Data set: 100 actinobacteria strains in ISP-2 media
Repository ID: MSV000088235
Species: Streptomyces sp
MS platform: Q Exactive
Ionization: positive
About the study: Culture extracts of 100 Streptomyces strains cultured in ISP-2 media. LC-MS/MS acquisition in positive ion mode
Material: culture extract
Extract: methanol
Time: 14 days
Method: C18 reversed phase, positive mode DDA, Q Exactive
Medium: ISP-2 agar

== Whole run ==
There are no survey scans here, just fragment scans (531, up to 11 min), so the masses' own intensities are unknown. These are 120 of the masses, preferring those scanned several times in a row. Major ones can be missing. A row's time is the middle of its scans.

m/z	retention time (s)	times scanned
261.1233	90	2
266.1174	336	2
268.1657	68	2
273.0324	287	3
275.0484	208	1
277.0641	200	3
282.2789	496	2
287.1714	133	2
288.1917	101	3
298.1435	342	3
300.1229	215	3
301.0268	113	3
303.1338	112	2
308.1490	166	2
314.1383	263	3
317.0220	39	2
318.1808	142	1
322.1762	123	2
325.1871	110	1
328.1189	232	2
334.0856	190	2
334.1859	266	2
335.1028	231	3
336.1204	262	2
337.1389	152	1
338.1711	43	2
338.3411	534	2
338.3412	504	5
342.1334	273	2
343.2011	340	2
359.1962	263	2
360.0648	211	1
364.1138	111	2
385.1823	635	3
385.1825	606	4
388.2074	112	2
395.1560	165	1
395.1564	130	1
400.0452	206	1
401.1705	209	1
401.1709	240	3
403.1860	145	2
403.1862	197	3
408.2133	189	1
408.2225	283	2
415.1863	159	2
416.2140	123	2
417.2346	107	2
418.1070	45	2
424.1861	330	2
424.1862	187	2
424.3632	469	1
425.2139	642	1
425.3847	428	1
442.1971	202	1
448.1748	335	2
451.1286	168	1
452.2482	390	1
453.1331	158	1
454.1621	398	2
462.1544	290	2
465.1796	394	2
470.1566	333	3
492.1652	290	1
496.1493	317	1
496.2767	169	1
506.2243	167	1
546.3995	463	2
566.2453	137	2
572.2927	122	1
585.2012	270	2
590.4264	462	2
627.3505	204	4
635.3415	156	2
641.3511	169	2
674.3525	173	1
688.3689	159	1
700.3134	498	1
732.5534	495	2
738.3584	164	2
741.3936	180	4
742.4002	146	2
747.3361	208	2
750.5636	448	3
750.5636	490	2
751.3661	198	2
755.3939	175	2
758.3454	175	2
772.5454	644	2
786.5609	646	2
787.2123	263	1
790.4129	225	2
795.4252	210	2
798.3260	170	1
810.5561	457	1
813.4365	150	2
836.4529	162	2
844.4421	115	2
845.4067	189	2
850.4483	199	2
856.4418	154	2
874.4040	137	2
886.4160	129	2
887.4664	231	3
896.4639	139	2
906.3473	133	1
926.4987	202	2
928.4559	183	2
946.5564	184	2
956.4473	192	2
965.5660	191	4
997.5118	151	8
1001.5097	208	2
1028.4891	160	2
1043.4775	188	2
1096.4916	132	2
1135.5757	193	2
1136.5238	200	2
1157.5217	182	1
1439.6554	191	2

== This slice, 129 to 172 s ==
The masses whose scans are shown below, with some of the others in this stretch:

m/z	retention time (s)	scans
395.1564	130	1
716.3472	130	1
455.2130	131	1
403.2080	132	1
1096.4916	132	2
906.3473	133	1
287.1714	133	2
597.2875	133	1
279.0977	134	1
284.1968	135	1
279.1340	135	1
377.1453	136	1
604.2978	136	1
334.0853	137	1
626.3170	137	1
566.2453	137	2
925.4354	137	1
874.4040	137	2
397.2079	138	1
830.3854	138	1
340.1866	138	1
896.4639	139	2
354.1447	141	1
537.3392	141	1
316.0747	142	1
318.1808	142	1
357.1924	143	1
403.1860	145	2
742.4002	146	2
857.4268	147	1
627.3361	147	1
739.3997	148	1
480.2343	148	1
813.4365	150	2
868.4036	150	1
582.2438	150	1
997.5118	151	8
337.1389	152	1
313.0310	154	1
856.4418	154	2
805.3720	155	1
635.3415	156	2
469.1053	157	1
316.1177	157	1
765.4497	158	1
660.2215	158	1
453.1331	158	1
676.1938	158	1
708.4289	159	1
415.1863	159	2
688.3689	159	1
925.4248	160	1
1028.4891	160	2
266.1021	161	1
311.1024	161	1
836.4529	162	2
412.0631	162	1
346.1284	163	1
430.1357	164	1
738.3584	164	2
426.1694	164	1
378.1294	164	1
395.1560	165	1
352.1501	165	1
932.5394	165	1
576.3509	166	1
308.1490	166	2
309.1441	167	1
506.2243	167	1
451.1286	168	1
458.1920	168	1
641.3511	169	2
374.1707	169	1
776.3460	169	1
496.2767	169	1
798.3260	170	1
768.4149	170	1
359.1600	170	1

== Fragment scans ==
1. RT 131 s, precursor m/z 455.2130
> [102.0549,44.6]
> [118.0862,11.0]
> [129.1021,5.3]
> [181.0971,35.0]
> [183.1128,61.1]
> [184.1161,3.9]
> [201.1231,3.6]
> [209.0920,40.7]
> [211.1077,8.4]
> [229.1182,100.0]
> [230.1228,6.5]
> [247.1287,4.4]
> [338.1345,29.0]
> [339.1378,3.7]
Ion formula C20H31N4O8+; adduct and structure open.
Annotated peaks: 338.1345 C15H20N3O6+ (C5H11NO2 lost); 247.1287 C10H19N2O5+; 229.1182 C10H17N2O4+; 211.1077 C10H15N2O3+; 209.0920 C10H13N2O3+; 183.1128 C9H15N2O2+; 181.0971 C9H13N2O2+; 129.1021 C6H13N2O+; 118.0862 C5H12NO2+; 102.0549 C4H8NO2+

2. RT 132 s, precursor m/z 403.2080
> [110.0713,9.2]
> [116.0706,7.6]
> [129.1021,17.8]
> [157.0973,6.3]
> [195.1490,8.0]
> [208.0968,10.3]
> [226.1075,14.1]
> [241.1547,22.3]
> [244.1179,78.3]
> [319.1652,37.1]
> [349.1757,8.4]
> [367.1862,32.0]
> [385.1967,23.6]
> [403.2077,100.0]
Ion C18H31N2O8+, likely [M+H]+ of C18H30N2O8; structure open. Likely class: Carboxylic acids and derivatives.
Annotated peaks: 403.2077 C18H31N2O8+ (precursor); 385.1967 C18H29N2O7+ (H2O lost); 367.1862 C18H27N2O6+ (2 H2O lost); 349.1757 C18H25N2O5+ (3 H2O lost); 319.1652 C17H23N2O4+; 244.1179 C11H18NO5+ (C7H13NO3 lost); 241.1547 C12H21N2O3+ (C6H10O5 lost); 226.1075 C11H16NO4+ (C7H15NO4 lost); 208.0968 C11H14NO3+ (C7H17NO5 lost); 195.1490 C11H19N2O+; 157.0973 C7H13N2O2+; 129.1021 C6H13N2O+; 116.0706 C5H10NO2+

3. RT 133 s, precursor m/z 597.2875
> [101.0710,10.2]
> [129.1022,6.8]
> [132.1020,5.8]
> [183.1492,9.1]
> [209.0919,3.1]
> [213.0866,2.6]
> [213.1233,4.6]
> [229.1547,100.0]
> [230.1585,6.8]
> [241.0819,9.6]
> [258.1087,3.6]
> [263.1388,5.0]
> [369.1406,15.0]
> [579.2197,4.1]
Ion C26H41N6O10+, likely [M+H]+ of C26H40N6O10; structure open.
Annotated peaks: 369.1406 C15H21N4O7+; 263.1388 C14H19N2O3+; 241.0819 C10H13N2O5+; 229.1547 C11H21N2O3+; 213.1233 C10H17N2O3+; 183.1492 C10H19N2O+; 132.1020 C6H14NO2+; 129.1022 C6H13N2O+; 101.0710 C4H9N2O+
Ranked candidates for C26H40N6O10 [M+H]+: CCC(C)C(NC(=O)C1CCCN1C(=O)C(CCC(N)=O)NC(=O)C(CCC(=O)O)NC(=O)C1CCC(=O)N1)C(=O)O (in silico), p=11%; CC(C)CC(NC(=O)C1CCCN1C(=O)C(CCC(N)=O)NC(=O)C(CCC(=O)O)NC(=O)C1CCC(=O)N1)C(=O)O (in silico), p=3%; none of these, p=86%

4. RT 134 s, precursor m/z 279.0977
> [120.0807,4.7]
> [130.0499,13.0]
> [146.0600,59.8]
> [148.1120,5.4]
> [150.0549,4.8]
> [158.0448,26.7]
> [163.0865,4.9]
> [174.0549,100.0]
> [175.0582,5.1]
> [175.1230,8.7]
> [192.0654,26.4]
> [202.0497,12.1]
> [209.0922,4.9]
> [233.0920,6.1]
Ion C13H15N2O5+, likely [M+H]+ of C13H14N2O5; structure open. Likely class: Organooxygen compounds.
Annotated peaks: 233.0920 C12H13N2O3+ (CH2O2 lost); 209.0922 C10H13N2O3+ (C3H2O2 lost); 202.0497 C11H8NO3+ (C2H7NO2 lost); 192.0654 C10H10NO3+ (C3H5NO2 lost); 174.0549 C10H8NO2+ (C3H7NO3 lost); 163.0865 C9H11N2O+ (C4H4O4 lost); 158.0448 C6H8NO4+ (C7H7NO lost); 150.0549 C8H8NO2+ (C5H7NO3 lost); 148.1120 C10H14N+ (C3HNO5 lost); 146.0600 C9H8NO+ (C4H7NO4 lost); 130.0499 C5H8NO3+ (C8H7NO2 lost); 120.0807 C8H10N+ (C5H5NO5 lost)
Ranked candidates for C13H14N2O5 [M+H]+: 2-acetamido-4-(2-formamidophenyl)-4-oxobutanoic acid, CC(=O)NC(CC(=O)c1ccccc1NC=O)C(=O)O (in silico), p=15%; CC(=O)C(=O)NC(CC(=O)c1ccccc1N)C(=O)O, p=5%; none of these, p=80%

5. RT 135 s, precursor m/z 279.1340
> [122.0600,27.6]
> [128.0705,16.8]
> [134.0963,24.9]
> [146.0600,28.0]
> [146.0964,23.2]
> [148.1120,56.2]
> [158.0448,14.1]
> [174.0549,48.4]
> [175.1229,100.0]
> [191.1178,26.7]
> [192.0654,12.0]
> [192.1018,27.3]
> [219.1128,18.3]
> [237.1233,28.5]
Ion C14H19N2O4+, likely [M+H]+ of C14H18N2O4; structure open.
Annotated peaks: 237.1233 C12H17N2O3+ (C2H2O lost); 219.1128 C12H15N2O2+ (C2H4O2 lost); 192.1018 C11H14NO2+ (C3H5NO2 lost); 192.0654 C10H10NO3+ (C4H9NO lost); 191.1178 C11H15N2O+ (C3H4O3 lost); 175.1229 C11H15N2+ (C3H4O4 lost); 174.0549 C10H8NO2+ (C4H11NO2 lost); 158.0448 C6H8NO4+ (C8H11N lost); 148.1120 C10H14N+ (C4H5NO4 lost); 146.0964 C10H12N+ (C4H7NO4 lost); 146.0600 C9H8NO+ (C5H11NO3 lost); 134.0963 C9H12N+ (C5H7NO4 lost); 128.0705 C6H10NO2+ (C8H9NO2 lost); 122.0600 C7H8NO+ (C7H11NO3 lost)

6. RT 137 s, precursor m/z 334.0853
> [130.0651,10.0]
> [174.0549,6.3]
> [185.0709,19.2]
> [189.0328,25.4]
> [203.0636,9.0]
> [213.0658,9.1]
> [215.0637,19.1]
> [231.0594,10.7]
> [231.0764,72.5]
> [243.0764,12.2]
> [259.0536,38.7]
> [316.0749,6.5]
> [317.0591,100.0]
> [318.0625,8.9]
Best ion formula, uncertain: C15H16N3O4S+.
Annotated peaks: 317.0591 C15H13N2O4S+ (NH3 lost); 316.0749 C15H14N3O3S+ (H2O lost); 259.0536 C13H11N2O2S+ (C2H5NO2 lost); 243.0764 C13H11N2O3+ (C2H5NOS lost); 231.0764 C12H11N2O3+ (C3H5NOS lost); 231.0594 C12H11N2OS+ (C3H5NO3 lost); 215.0637 C12H11N2S+ (C3H5NO4 lost); 213.0658 C12H9N2O2+ (C3H7NO2S lost); 203.0636 C11H11N2S+ (C4H5NO4 lost); 185.0709 C11H9N2O+ (C4H7NO3S lost); 174.0549 C10H8NO2+ (C5H8N2O2S lost); 130.0651 C9H8N+

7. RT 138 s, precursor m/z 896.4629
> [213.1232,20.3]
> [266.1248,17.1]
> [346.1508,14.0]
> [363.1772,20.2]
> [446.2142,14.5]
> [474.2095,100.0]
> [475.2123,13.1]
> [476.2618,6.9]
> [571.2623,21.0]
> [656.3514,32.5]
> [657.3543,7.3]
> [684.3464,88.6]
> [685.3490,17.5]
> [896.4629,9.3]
Best ion formula, uncertain: C42H62N11O11+.
Annotated peaks: 896.4629 C42H62N11O11+ (precursor); 213.1232 C10H17N2O3+

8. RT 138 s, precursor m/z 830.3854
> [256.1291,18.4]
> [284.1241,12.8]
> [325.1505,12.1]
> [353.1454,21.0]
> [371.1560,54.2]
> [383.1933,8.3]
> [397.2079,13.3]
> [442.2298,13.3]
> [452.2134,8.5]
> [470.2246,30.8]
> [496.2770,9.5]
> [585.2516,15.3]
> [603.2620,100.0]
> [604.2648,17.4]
Best ion formula, uncertain: C34H56N9O15+.
Annotated peaks: 256.1291 C11H18N3O4+

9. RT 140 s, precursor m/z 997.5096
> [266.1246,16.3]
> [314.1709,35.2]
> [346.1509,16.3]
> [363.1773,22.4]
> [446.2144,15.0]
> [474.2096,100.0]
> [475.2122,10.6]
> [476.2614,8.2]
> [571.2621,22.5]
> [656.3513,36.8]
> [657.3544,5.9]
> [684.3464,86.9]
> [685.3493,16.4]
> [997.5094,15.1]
Ion C46H69N12O13+, likely [M+H]+ of C46H68N12O13; structure open.
Ranked candidates for C46H68N12O13 [M+H]+: CC(C)CC(NC(=O)C1CCCN1C(=O)C(CCC(N)=O)NC(=O)C(Cc1cnc[nH]1)NC(=O)C1CCCN1C(=O)C1CCC(=O)N1)C(=O)N1CCCC1C(=O)N1CCCC1C(=O)NC(C(=O)O)C(C)O (in silico), p=8%; CCC(C)C(NC(=O)C1CCCN1C(=O)C(CCC(N)=O)NC(=O)C(Cc1cnc[nH]1)NC(=O)C1CCCN1C(=O)C1CCC(=O)N1)C(=O)N1CCCC1C(=O)N1CCCC1C(=O)NC(C(=O)O)C(C)O (in silico), p=3%; none of these, p=89%

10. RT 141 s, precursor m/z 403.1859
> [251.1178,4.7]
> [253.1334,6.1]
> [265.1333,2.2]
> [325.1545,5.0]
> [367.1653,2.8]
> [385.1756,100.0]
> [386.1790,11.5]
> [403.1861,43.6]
Ion C21H27N2O6+, likely [M+H]+ of C21H26N2O6; structure open.
Annotated peaks: 403.1861 C21H27N2O6+ (precursor); 385.1756 C21H25N2O5+ (H2O lost); 325.1545 C19H21N2O3+ (C2H6O3 lost); 253.1334 C16H17N2O+ (C5H10O5 lost); 251.1178 C16H15N2O+ (C5H12O5 lost)

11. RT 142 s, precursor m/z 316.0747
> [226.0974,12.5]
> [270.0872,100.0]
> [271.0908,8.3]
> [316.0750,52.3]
Best ion formula, uncertain: C15H14N3O3S+.
Annotated peaks: 316.0750 C15H14N3O3S+ (precursor); 270.0872 C14H12N3O3+ (CH2S lost); 226.0974 C13H12N3O+ (C2H2O2S lost)

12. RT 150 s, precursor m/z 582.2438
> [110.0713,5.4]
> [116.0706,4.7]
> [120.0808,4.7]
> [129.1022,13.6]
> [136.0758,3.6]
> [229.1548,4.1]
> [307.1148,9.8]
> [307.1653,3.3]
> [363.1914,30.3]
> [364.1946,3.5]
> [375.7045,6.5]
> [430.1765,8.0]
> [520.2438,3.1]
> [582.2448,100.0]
Candidate ion formulas, none certain: C30H36N3O9+ 0.10. By mass alone: 136.0758 C8H10NO+, 120.0808 C8H10N+, 116.0706 C5H10NO2+. Often a marker: 120.0808 (phenylalanine immonium); isomers are possible.

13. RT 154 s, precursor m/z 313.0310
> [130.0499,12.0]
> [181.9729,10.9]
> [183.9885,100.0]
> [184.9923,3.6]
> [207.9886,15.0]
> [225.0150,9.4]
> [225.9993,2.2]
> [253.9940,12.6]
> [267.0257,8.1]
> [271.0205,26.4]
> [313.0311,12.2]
Best ion formula, uncertain: C12H13N2O4S2+.
Annotated peaks: 313.0311 C12H13N2O4S2+ (precursor); 271.0205 C10H11N2O3S2+ (C2H2O lost); 267.0257 C11H11N2O2S2+ (CH2O2 lost); 253.9940 C10H8NO3S2+ (C2H5NO lost); 225.0150 C9H9N2OS2+ (C3H4O3 lost); 207.9886 C9H6NOS2+ (C3H7NO3 lost); 183.9885 C7H6NOS2+ (C5H7NO3 lost); 181.9729 C7H4NOS2+ (C5H9NO3 lost); 130.0499 C5H8NO3+ (C7H5NOS2 lost)

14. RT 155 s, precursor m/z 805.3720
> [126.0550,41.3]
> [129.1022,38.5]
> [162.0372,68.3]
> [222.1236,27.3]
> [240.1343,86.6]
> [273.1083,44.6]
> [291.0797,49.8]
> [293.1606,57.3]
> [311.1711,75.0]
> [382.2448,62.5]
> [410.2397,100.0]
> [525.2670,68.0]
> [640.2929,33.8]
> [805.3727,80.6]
Ion C36H53N8O13+, likely [M+H]+ of C36H52N8O13; structure open.
Annotated peaks: 805.3727 C36H53N8O13+ (precursor); 240.1343 C11H18N3O3+; 222.1236 C11H16N3O2+; 129.1022 C6H13N2O+; 126.0550 C6H8NO2+
Ranked candidates for C36H52N8O13 [M+H]+: CC(NC(=O)C(CCCCN)NC(=O)C1CCC(=O)N1)C(=O)NC(C(=O)NC(CC(=O)O)C(=O)NC(CC(=O)O)C(=O)NC(Cc1ccccc1)C(=O)O)C(C)C (in silico), p=10%; none of these, p=90%

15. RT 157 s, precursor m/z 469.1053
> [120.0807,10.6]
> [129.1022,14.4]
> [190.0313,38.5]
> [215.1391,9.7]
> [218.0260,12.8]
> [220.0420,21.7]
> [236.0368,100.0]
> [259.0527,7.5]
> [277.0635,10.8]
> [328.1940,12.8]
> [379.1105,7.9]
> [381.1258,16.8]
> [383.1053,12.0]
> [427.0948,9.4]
Candidate ion formulas, none certain: C23H21N2O7S+ 0.12. Precursor loses C3H2O3 to 383.1053. By mass alone: 120.0807 C8H10N+.

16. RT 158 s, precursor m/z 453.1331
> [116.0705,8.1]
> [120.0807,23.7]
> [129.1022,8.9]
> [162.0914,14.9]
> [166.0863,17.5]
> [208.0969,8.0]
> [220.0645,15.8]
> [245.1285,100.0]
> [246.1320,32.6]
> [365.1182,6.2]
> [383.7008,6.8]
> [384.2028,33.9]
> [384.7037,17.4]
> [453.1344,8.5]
By mass alone: 120.0807 C8H10N+, 116.0705 C5H10NO2+. Often a marker: 120.0807 (phenylalanine immonium); isomers are possible.

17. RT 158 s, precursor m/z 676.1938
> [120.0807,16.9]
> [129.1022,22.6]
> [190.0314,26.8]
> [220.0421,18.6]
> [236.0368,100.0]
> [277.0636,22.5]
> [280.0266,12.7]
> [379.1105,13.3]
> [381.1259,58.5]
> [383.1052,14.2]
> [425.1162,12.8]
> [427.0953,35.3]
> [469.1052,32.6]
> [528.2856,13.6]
By mass alone: 120.0807 C8H10N+. Often a marker: 120.0807 (phenylalanine immonium); isomers are possible.

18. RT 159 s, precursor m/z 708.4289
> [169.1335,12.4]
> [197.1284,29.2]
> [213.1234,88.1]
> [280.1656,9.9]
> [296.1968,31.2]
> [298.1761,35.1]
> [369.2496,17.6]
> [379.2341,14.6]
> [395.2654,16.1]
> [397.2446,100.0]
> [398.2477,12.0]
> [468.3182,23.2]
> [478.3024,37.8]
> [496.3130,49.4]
[M+H]+ of C34H57N7O9; probably CC(C)C(NC(=O)C(NC(=O)C1CCCN1C(=O)C(N)C(C)O)C(C)C)C(=O)NC(C(=O)N1CCCC1C(=O)N1CCCC1C(=O)O)C(C)C or a near isomer. Likely class: Polypeptides.
Annotated peaks: 496.3130 C24H42N5O6+; 296.1968 C15H26N3O3+; 280.1656 C14H22N3O3+; 213.1234 C10H17N2O3+; 197.1284 C10H17N2O2+; 169.1335 C9H17N2O+

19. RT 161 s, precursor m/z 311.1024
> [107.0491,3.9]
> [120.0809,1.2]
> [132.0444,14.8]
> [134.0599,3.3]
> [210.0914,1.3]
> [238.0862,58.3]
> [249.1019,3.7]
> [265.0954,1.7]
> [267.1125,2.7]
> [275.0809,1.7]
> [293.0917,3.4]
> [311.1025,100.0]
Ion C17H15N2O4+, likely [M+H]+ of C17H14N2O4; structure open.
Annotated peaks: 311.1025 C17H15N2O4+ (precursor); 293.0917 C17H13N2O3+ (H2O lost); 267.1125 C16H15N2O2+ (CO2 lost); 249.1019 C16H13N2O+ (CH2O3 lost); 238.0862 C15H12NO2+ (C2H3NO2 lost); 134.0599 C8H8NO+ (C9H7NO3 lost); 132.0444 C8H6NO+ (C9H9NO3 lost); 107.0491 C7H7O+

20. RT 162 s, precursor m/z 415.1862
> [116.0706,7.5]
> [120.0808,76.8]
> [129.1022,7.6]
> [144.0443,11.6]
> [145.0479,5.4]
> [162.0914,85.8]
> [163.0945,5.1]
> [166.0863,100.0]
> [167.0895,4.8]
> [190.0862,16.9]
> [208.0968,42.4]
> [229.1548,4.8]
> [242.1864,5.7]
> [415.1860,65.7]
Ion formula C22H27N2O6+; adduct and structure open. Likely class: Carboxylic acids and derivatives.
Annotated peaks: 415.1860 C22H27N2O6+ (precursor); 229.1548 C11H21N2O3+ (C11H6O3 lost); 208.0968 C11H14NO3+; 190.0862 C11H12NO2+; 166.0863 C9H12NO2+; 162.0914 C10H12NO+; 144.0443 C9H6NO+; 129.1022 C6H13N2O+; 120.0808 C8H10N+; 116.0706 C5H10NO2+

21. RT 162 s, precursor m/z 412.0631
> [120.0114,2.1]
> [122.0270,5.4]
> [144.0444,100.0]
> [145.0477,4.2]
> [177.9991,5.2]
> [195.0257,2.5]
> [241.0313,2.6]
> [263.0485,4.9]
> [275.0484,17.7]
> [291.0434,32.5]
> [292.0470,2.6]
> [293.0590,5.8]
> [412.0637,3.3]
Candidate ion formulas, none certain: C16H18N3O6S2+ 0.79. If right, neutral C16H17N3O6S2, [M+H]+. If C16H18N3O6S2+: fragment formulas: 293.0590 C13H13N2O4S+, 291.0434 C13H11N2O4S+, 275.0484 C13H11N2O3S+, 263.0485 C12H11N2O3S+, 177.9991 C5H8NO2S2+, 144.0444 C9H6NO+, 122.0270 C3H8NO2S+.

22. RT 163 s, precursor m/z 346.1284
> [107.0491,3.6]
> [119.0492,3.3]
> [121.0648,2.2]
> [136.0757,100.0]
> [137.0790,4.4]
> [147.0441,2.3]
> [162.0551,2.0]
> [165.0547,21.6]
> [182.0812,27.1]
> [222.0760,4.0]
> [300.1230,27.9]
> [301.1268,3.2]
Ion C18H20NO6+, likely [M+H]+ of C18H19NO6; structure open. Likely class: Carboxylic acids and derivatives.
Annotated peaks: 300.1230 C17H18NO4+ (CH2O2 lost); 222.0760 C11H12NO4+ (C7H8O2 lost); 182.0812 C9H12NO3+ (C9H8O3 lost); 165.0547 C9H9O3+ (C9H11NO3 lost); 136.0757 C8H10NO+
Ranked candidates for C18H19NO6 [M+H]+: O=C(NC(Cc1ccc(O)cc1)C(=O)O)C(O)Cc1ccc(O)cc1 (in silico), p=13%; O=C(O)C(Cc1ccc(O)cc1)NC(=O)C1C2C=CC(C2)C1C(=O)O, p=5%; none of these, p=82%

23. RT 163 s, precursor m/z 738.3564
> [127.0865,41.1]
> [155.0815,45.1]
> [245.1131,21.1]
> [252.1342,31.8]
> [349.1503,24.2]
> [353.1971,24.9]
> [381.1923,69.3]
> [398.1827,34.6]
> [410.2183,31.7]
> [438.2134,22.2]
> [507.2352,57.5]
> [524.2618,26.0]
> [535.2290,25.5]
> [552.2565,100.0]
Unknown.

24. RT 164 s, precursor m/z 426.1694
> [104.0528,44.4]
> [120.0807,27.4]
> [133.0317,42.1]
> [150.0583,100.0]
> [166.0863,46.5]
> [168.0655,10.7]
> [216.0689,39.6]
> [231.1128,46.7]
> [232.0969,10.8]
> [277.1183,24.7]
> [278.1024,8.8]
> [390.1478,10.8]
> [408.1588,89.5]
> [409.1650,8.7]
Ion C19H28N3O6S+, likely [M+H]+ of C19H27N3O6S; structure open. Likely class: Carboxylic acids and derivatives.
Annotated peaks: 408.1588 C19H26N3O5S+ (H2O lost); 390.1478 C19H24N3O4S+ (2 H2O lost); 278.1024 C14H16NO5+ (C5H12N2OS lost); 277.1183 C14H17N2O4+ (C5H11NO2S lost); 232.0969 C13H14NO3+ (C6H14N2O3S lost); 231.1128 C13H15N2O2+ (C6H13NO4S lost); 216.0689 C9H14NO3S+; 168.0655 C8H10NO3+; 166.0863 C9H12NO2+; 150.0583 C5H12NO2S+; 133.0317 C5H9O2S+; 120.0807 C8H10N+; 104.0528 C4H10NS+
Ranked candidates for C19H27N3O6S [M+H]+: CSCCC(NC(=O)CCC(N)C(=O)NC(Cc1ccccc1)C(=O)O)C(=O)O (in silico), p=21%; none of these, p=79%

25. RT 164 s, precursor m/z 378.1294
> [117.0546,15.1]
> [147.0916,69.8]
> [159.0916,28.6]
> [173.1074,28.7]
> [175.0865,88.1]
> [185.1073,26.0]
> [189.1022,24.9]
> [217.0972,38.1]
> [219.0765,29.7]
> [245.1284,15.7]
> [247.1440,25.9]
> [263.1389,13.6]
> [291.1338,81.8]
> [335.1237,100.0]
Best ion formula, uncertain: C17H20N3O7+. Another ion of the same compound would help confirm this.
Annotated peaks: 335.1237 C16H19N2O6+ (HNCO lost); 291.1338 C15H19N2O4+ (C2HNO3 lost); 263.1389 C14H19N2O3+ (C3HNO4 lost); 247.1440 C14H19N2O2+ (C3HNO5 lost); 245.1284 C14H17N2O2+ (C3H3NO5 lost); 219.0765 C11H11N2O3+ (C6H9NO4 lost); 217.0972 C12H13N2O2+ (C5H7NO5 lost); 189.1022 C11H13N2O+ (C6H7NO6 lost); 185.1073 C12H13N2+ (C5H7NO7 lost); 175.0865 C10H11N2O+; 173.1074 C11H13N2+; 159.0916 C10H11N2+; 147.0916 C9H11N2+; 117.0546 C5H9O3+

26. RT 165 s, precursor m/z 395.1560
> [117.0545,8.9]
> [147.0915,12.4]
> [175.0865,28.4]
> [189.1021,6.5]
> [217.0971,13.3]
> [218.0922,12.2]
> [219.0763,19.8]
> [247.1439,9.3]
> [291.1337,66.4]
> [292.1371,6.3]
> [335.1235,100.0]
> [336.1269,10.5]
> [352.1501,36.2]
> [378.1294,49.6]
Ion formula C17H23N4O7+; adduct and structure open.
Annotated peaks: 378.1294 C17H20N3O7+ (NH3 lost); 352.1501 C16H22N3O6+ (HNCO lost); 335.1235 C16H19N2O6+ (CH4N2O lost); 291.1337 C15H19N2O4+ (C2H4N2O3 lost); 247.1439 C14H19N2O2+ (C3H4N2O5 lost); 219.0763 C11H11N2O3+ (C6H12N2O4 lost); 218.0922 C11H12N3O2+ (C6H11NO5 lost); 217.0971 C12H13N2O2+ (C5H10N2O5 lost); 189.1021 C11H13N2O+; 175.0865 C10H11N2O+; 147.0915 C9H11N2+; 117.0545 C5H9O3+

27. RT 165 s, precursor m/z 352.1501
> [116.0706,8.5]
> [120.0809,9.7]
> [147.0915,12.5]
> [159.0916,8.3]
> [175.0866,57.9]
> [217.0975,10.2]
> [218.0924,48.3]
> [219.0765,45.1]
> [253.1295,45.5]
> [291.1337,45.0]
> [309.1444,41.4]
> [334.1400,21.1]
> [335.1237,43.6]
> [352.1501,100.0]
Ion formula C16H22N3O6+; adduct and structure open.
Annotated peaks: 352.1501 C16H22N3O6+ (precursor); 335.1237 C16H19N2O6+ (NH3 lost); 334.1400 C16H20N3O5+ (H2O lost); 309.1444 C15H21N2O5+ (HNCO lost); 291.1337 C15H19N2O4+ (CH3NO2 lost); 253.1295 C13H19NO4+•; 219.0765 C11H11N2O3+ (C5H11NO3 lost); 218.0924 C11H12N3O2+ (C5H10O4 lost); 217.0975 C12H13N2O2+ (C4H9NO4 lost); 175.0866 C10H11N2O+ (C6H11NO5 lost); 159.0916 C10H11N2+ (C6H11NO6 lost); 147.0915 C9H11N2+; 120.0809 C8H10N+; 116.0706 C5H10NO2+

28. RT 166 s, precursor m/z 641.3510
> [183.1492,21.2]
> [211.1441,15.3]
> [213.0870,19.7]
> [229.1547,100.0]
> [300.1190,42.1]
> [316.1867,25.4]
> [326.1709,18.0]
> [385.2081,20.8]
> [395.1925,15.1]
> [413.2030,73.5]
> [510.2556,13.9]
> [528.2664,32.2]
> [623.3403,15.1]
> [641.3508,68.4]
Ion C29H49N6O10+, likely [M+H]+ of C29H48N6O10; structure open.
Annotated peaks: 641.3508 C29H49N6O10+ (precursor); 623.3403 C29H47N6O9+ (H2O lost); 528.2664 C23H38N5O9+ (C6H11NO lost); 510.2556 C23H36N5O8+ (C6H13NO2 lost); 413.2030 C18H29N4O7+; 326.1709 C15H24N3O5+; 316.1867 C14H26N3O5+; 300.1190 C12H18N3O6+; 229.1547 C11H21N2O3+; 213.0870 C9H13N2O4+; 211.1441 C11H19N2O2+; 183.1492 C10H19N2O+

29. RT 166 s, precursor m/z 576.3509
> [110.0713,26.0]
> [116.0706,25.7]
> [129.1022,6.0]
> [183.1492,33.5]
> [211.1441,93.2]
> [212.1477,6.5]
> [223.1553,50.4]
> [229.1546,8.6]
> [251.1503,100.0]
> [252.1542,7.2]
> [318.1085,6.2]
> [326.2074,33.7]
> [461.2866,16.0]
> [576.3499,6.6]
Ion C28H46N7O6+, likely [M+H]+ of C28H45N7O6; structure open. Likely class: Polypeptides.
Annotated peaks: 576.3499 C28H46N7O6+ (precursor); 461.2866 C23H37N6O4+ (C5H9NO2 lost); 318.1085 C15H16N3O5+; 229.1546 C11H21N2O3+; 223.1553 C11H19N4O+; 211.1441 C11H19N2O2+; 183.1492 C10H19N2O+; 129.1022 C6H13N2O+; 116.0706 C5H10NO2+; 110.0713 C5H8N3+
Ranked candidates for C28H45N7O6 [M+H]+: CC(C)CC(NC(=O)C1CCCN1C(=O)C(CC(C)C)NC(=O)C(N)Cc1cnc[nH]1)C(=O)N1CCCC1C(=O)O, p=13%; CCC(C)C(NC(=O)C1CCCN1C(=O)C(NC(=O)C(N)Cc1cnc[nH]1)C(C)CC)C(=O)N1CCCC1C(=O)O (in silico), p=4%; CCC(C)C(NC(=O)C(N)Cc1cnc[nH]1)C(=O)N1CCCC1C(=O)NC(CC(C)C)C(=O)N1CCCC1C(=O)O (in silico), p=3%; none of these, p=80%

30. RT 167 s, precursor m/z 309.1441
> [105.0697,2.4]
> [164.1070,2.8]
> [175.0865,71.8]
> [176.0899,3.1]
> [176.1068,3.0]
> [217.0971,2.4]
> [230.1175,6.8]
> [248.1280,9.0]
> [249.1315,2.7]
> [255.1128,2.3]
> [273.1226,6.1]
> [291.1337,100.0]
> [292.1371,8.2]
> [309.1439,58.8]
Ion formula C15H21N2O5+; adduct and structure open. Likely class: Diazanaphthalenes. Possibly formed in the source.
Annotated peaks: 309.1439 C15H21N2O5+ (precursor); 291.1337 C15H19N2O4+ (H2O lost); 273.1226 C15H17N2O3+ (2 H2O lost); 248.1280 C14H18NO3+ (CH3NO2 lost); 230.1175 C14H16NO2+ (CH5NO3 lost); 175.0865 C10H11N2O+ (C5H10O4 lost)

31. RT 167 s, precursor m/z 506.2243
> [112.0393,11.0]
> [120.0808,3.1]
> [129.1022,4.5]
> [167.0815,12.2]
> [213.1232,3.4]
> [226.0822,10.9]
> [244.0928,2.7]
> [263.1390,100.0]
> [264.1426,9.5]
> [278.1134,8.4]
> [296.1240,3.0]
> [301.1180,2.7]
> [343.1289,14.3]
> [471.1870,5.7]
Ion C23H32N5O8+, likely [M+H]+ of C23H31N5O8; structure open.
Annotated peaks: 471.1870 C23H27N4O7+ (H2O + NH3 lost); 343.1289 C18H19N2O5+ (C5H13N3O3 lost); 278.1134 C13H16N3O4+; 263.1390 C14H19N2O3+; 226.0822 C9H12N3O4+; 167.0815 C8H11N2O2+; 129.1022 C6H13N2O+; 112.0393 C5H6NO2+
Ranked candidates for C23H31N5O8 [M+H]+: CC(=O)NC(CO)C(=O)NC(CC(N)=O)C(=O)N1CCCC1C(=O)NC(Cc1ccccc1)C(=O)O (in silico), p=16%; none of these, p=84%

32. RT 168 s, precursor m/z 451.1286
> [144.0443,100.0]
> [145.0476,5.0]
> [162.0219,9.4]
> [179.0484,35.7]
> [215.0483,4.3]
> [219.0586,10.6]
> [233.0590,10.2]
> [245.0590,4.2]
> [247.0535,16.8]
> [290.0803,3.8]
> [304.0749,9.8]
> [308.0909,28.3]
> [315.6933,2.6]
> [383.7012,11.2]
Ion C19H23N4O7S+, likely [M+H]+ of C19H22N4O7S; structure open. Likely class: Carboxylic acids and derivatives.
Annotated peaks: 304.0749 C14H14N3O3S+ (C5H9NO4 lost); 247.0535 C12H11N2O2S+; 219.0586 C11H11N2OS+; 162.0219 C5H8NO3S+; 144.0443 C9H6NO+
Ranked candidates for C19H22N4O7S [M+H]+: NC(CCC(=O)NC(CSC(=O)c1c[nH]c2ccccc12)C(=O)NCC(=O)O)C(=O)O (in silico), p=12%; O=C(O)CNC(=O)C(CS)NC(=O)CCC(NC(=O)c1c[nH]c2ccccc12)C(=O)O (in silico), p=8%; none of these, p=80%

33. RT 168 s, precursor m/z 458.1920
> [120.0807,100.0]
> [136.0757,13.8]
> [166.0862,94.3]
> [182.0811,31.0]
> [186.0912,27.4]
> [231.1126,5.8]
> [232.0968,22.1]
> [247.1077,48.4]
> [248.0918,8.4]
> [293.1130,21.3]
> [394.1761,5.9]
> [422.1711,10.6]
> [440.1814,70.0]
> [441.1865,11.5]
Ion C23H28N3O7+, likely [M+H]+ of C23H27N3O7; structure open. Likely class: Carboxylic acids and derivatives.
Annotated peaks: 440.1814 C23H26N3O6+ (H2O lost); 422.1711 C23H24N3O5+ (2 H2O lost); 394.1761 C22H24N3O4+ (CH2O2 + H2O lost); 293.1130 C14H17N2O5+ (C9H11NO2 lost); 248.0918 C13H14NO4+; 247.1077 C13H15N2O3+; 232.0968 C13H14NO3+; 231.1126 C13H15N2O2+; 186.0912 C12H12NO+; 182.0811 C9H12NO3+; 166.0862 C9H12NO2+; 136.0757 C8H10NO+; 120.0807 C8H10N+

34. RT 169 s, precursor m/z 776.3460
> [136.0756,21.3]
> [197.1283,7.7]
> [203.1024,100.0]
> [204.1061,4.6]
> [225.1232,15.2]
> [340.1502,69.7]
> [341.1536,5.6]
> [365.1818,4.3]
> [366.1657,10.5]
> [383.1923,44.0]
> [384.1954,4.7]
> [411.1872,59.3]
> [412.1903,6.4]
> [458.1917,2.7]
Ion C35H50N7O13+, likely [M+H]+ of C35H49N7O13; structure open. Likely class: Polypeptides.
Annotated peaks: 225.1232 C11H17N2O3+; 203.1024 C8H15N2O4+; 197.1283 C10H17N2O2+; 136.0756 C8H10NO+
Ranked candidates for C35H49N7O13 [M+H]+: CC(C)CC(NC(=O)C1CCC(=O)N1)C(=O)NC(CC(=O)O)C(=O)NC(C)C(=O)NC(Cc1ccc(O)cc1)C(=O)N1CCCC1C(=O)NC(CO)C(=O)O (in silico), p=10%; none of these, p=90%

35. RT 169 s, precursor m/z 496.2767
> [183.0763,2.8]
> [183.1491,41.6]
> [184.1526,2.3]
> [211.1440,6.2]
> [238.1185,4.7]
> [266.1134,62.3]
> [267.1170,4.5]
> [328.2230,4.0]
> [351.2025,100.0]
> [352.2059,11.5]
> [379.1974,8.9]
Ion C23H38N5O7+, likely [M+H]+ of C23H37N5O7; structure open. Likely class: Polypeptides.
Annotated peaks: 379.1974 C18H27N4O5+ (C5H11NO2 lost); 351.2025 C17H27N4O4+ (C6H11NO3 lost); 266.1134 C12H16N3O4+; 238.1185 C11H16N3O3+; 211.1440 C11H19N2O2+; 183.1491 C10H19N2O+
Ranked candidates for C23H37N5O7 [M+H]+: CCC(C)C(NC(=O)C1CCCN1C(=O)CNC(=O)C1CCC(=O)N1)C(=O)NC(C(=O)O)C(C)C (in silico), p=15%; CC(C)CC(NC(=O)C1CCCN1C(=O)CNC(=O)C1CCC(=O)N1)C(=O)NC(C(=O)O)C(C)C (in silico), p=4%; none of these, p=81%

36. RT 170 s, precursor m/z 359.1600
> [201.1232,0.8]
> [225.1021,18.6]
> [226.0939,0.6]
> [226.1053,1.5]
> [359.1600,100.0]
Ion C19H23N2O5+, likely [M+H]+ of C19H22N2O5; structure open. This scan alone may not settle the call.
Annotated peaks: 359.1600 C19H23N2O5+ (precursor); 225.1021 C14H13N2O+ (C5H10O4 lost); 201.1232 C9H17N2O3+ (C10H6O2 lost)

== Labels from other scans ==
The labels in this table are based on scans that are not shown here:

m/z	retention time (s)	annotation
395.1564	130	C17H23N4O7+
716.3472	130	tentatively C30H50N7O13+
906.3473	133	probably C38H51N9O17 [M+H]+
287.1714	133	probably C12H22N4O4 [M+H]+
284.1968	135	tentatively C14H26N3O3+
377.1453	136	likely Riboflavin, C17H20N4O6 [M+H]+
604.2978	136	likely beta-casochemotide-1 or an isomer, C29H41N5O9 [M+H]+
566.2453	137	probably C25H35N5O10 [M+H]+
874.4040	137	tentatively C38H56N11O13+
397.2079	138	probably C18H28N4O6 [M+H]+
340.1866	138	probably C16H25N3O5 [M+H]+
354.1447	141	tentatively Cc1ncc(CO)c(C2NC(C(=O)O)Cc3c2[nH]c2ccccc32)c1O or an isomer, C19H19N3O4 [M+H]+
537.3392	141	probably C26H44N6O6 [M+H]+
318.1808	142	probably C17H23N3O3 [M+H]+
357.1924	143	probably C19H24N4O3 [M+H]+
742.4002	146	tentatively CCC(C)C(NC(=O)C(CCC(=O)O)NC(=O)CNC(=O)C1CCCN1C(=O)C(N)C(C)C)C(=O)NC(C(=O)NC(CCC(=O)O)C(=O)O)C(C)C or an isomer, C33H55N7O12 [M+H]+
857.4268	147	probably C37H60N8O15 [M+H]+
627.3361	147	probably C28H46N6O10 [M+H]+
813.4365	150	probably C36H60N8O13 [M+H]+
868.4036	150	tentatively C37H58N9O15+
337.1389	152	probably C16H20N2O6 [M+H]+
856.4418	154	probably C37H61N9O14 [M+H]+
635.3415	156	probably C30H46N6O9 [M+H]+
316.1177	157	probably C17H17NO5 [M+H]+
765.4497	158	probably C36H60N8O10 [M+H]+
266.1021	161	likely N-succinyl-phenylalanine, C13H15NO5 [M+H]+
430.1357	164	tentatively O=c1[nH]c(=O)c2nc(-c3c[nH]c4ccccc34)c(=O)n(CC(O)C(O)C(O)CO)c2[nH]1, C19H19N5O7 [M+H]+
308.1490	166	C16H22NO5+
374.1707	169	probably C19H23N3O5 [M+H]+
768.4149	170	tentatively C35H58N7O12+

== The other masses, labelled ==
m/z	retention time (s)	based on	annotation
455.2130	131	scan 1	C20H31N4O8+
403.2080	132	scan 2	probably C18H30N2O8 [M+H]+
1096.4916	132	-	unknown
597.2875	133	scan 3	probably C26H40N6O10 [M+H]+
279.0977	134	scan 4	probably C13H14N2O5 [M+H]+
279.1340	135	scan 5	probably C14H18N2O4 [M+H]+
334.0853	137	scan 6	tentatively C15H16N3O4S+
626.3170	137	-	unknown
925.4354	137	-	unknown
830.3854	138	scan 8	tentatively C34H56N9O15+
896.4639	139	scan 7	tentatively C42H62N11O11+
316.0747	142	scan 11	tentatively C15H14N3O3S+
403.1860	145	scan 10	probably C21H26N2O6 [M+H]+
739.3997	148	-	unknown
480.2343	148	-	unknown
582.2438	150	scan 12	unknown
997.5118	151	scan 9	probably C46H68N12O13 [M+H]+
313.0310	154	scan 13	tentatively C12H13N2O4S2+
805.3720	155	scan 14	probably C36H52N8O13 [M+H]+
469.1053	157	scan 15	unknown
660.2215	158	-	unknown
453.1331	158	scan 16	unknown
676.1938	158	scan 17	unknown
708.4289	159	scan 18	likely CC(C)C(NC(=O)C(NC(=O)C1CCCN1C(=O)C(N)C(C)O)C(C)C)C(=O)NC(C(=O)N1CCCC1C(=O)N1CCCC1C(=O)O)C(C)C or an isomer, C34H57N7O9 [M+H]+
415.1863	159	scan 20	C22H27N2O6+
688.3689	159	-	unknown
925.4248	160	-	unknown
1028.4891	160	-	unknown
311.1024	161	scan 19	probably C17H14N2O4 [M+H]+
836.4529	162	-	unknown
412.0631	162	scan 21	unknown
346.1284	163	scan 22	probably C18H19NO6 [M+H]+
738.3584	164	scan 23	unknown
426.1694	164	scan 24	probably C19H27N3O6S [M+H]+
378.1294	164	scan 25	tentatively C17H20N3O7+
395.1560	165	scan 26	C17H23N4O7+
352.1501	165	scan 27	C16H22N3O6+
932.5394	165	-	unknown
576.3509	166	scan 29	probably C28H45N7O6 [M+H]+
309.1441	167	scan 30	C15H21N2O5+
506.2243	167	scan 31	probably C23H31N5O8 [M+H]+
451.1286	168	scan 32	probably C19H22N4O7S [M+H]+
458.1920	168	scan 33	probably C23H27N3O7 [M+H]+
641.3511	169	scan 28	probably C29H48N6O10 [M+H]+
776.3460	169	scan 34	probably C35H49N7O13 [M+H]+
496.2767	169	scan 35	probably C23H37N5O7 [M+H]+
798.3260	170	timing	probably [M+Na]+ of the molecule that gives 776.3460 (C35H49N7O13)
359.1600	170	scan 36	probably C19H22N2O5 [M+H]+

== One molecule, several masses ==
- At 169 s, 2 masses probably come from one molecule, C35H49N7O13: 776.3460 [M+H]+ and 798.3260 [M+Na]+.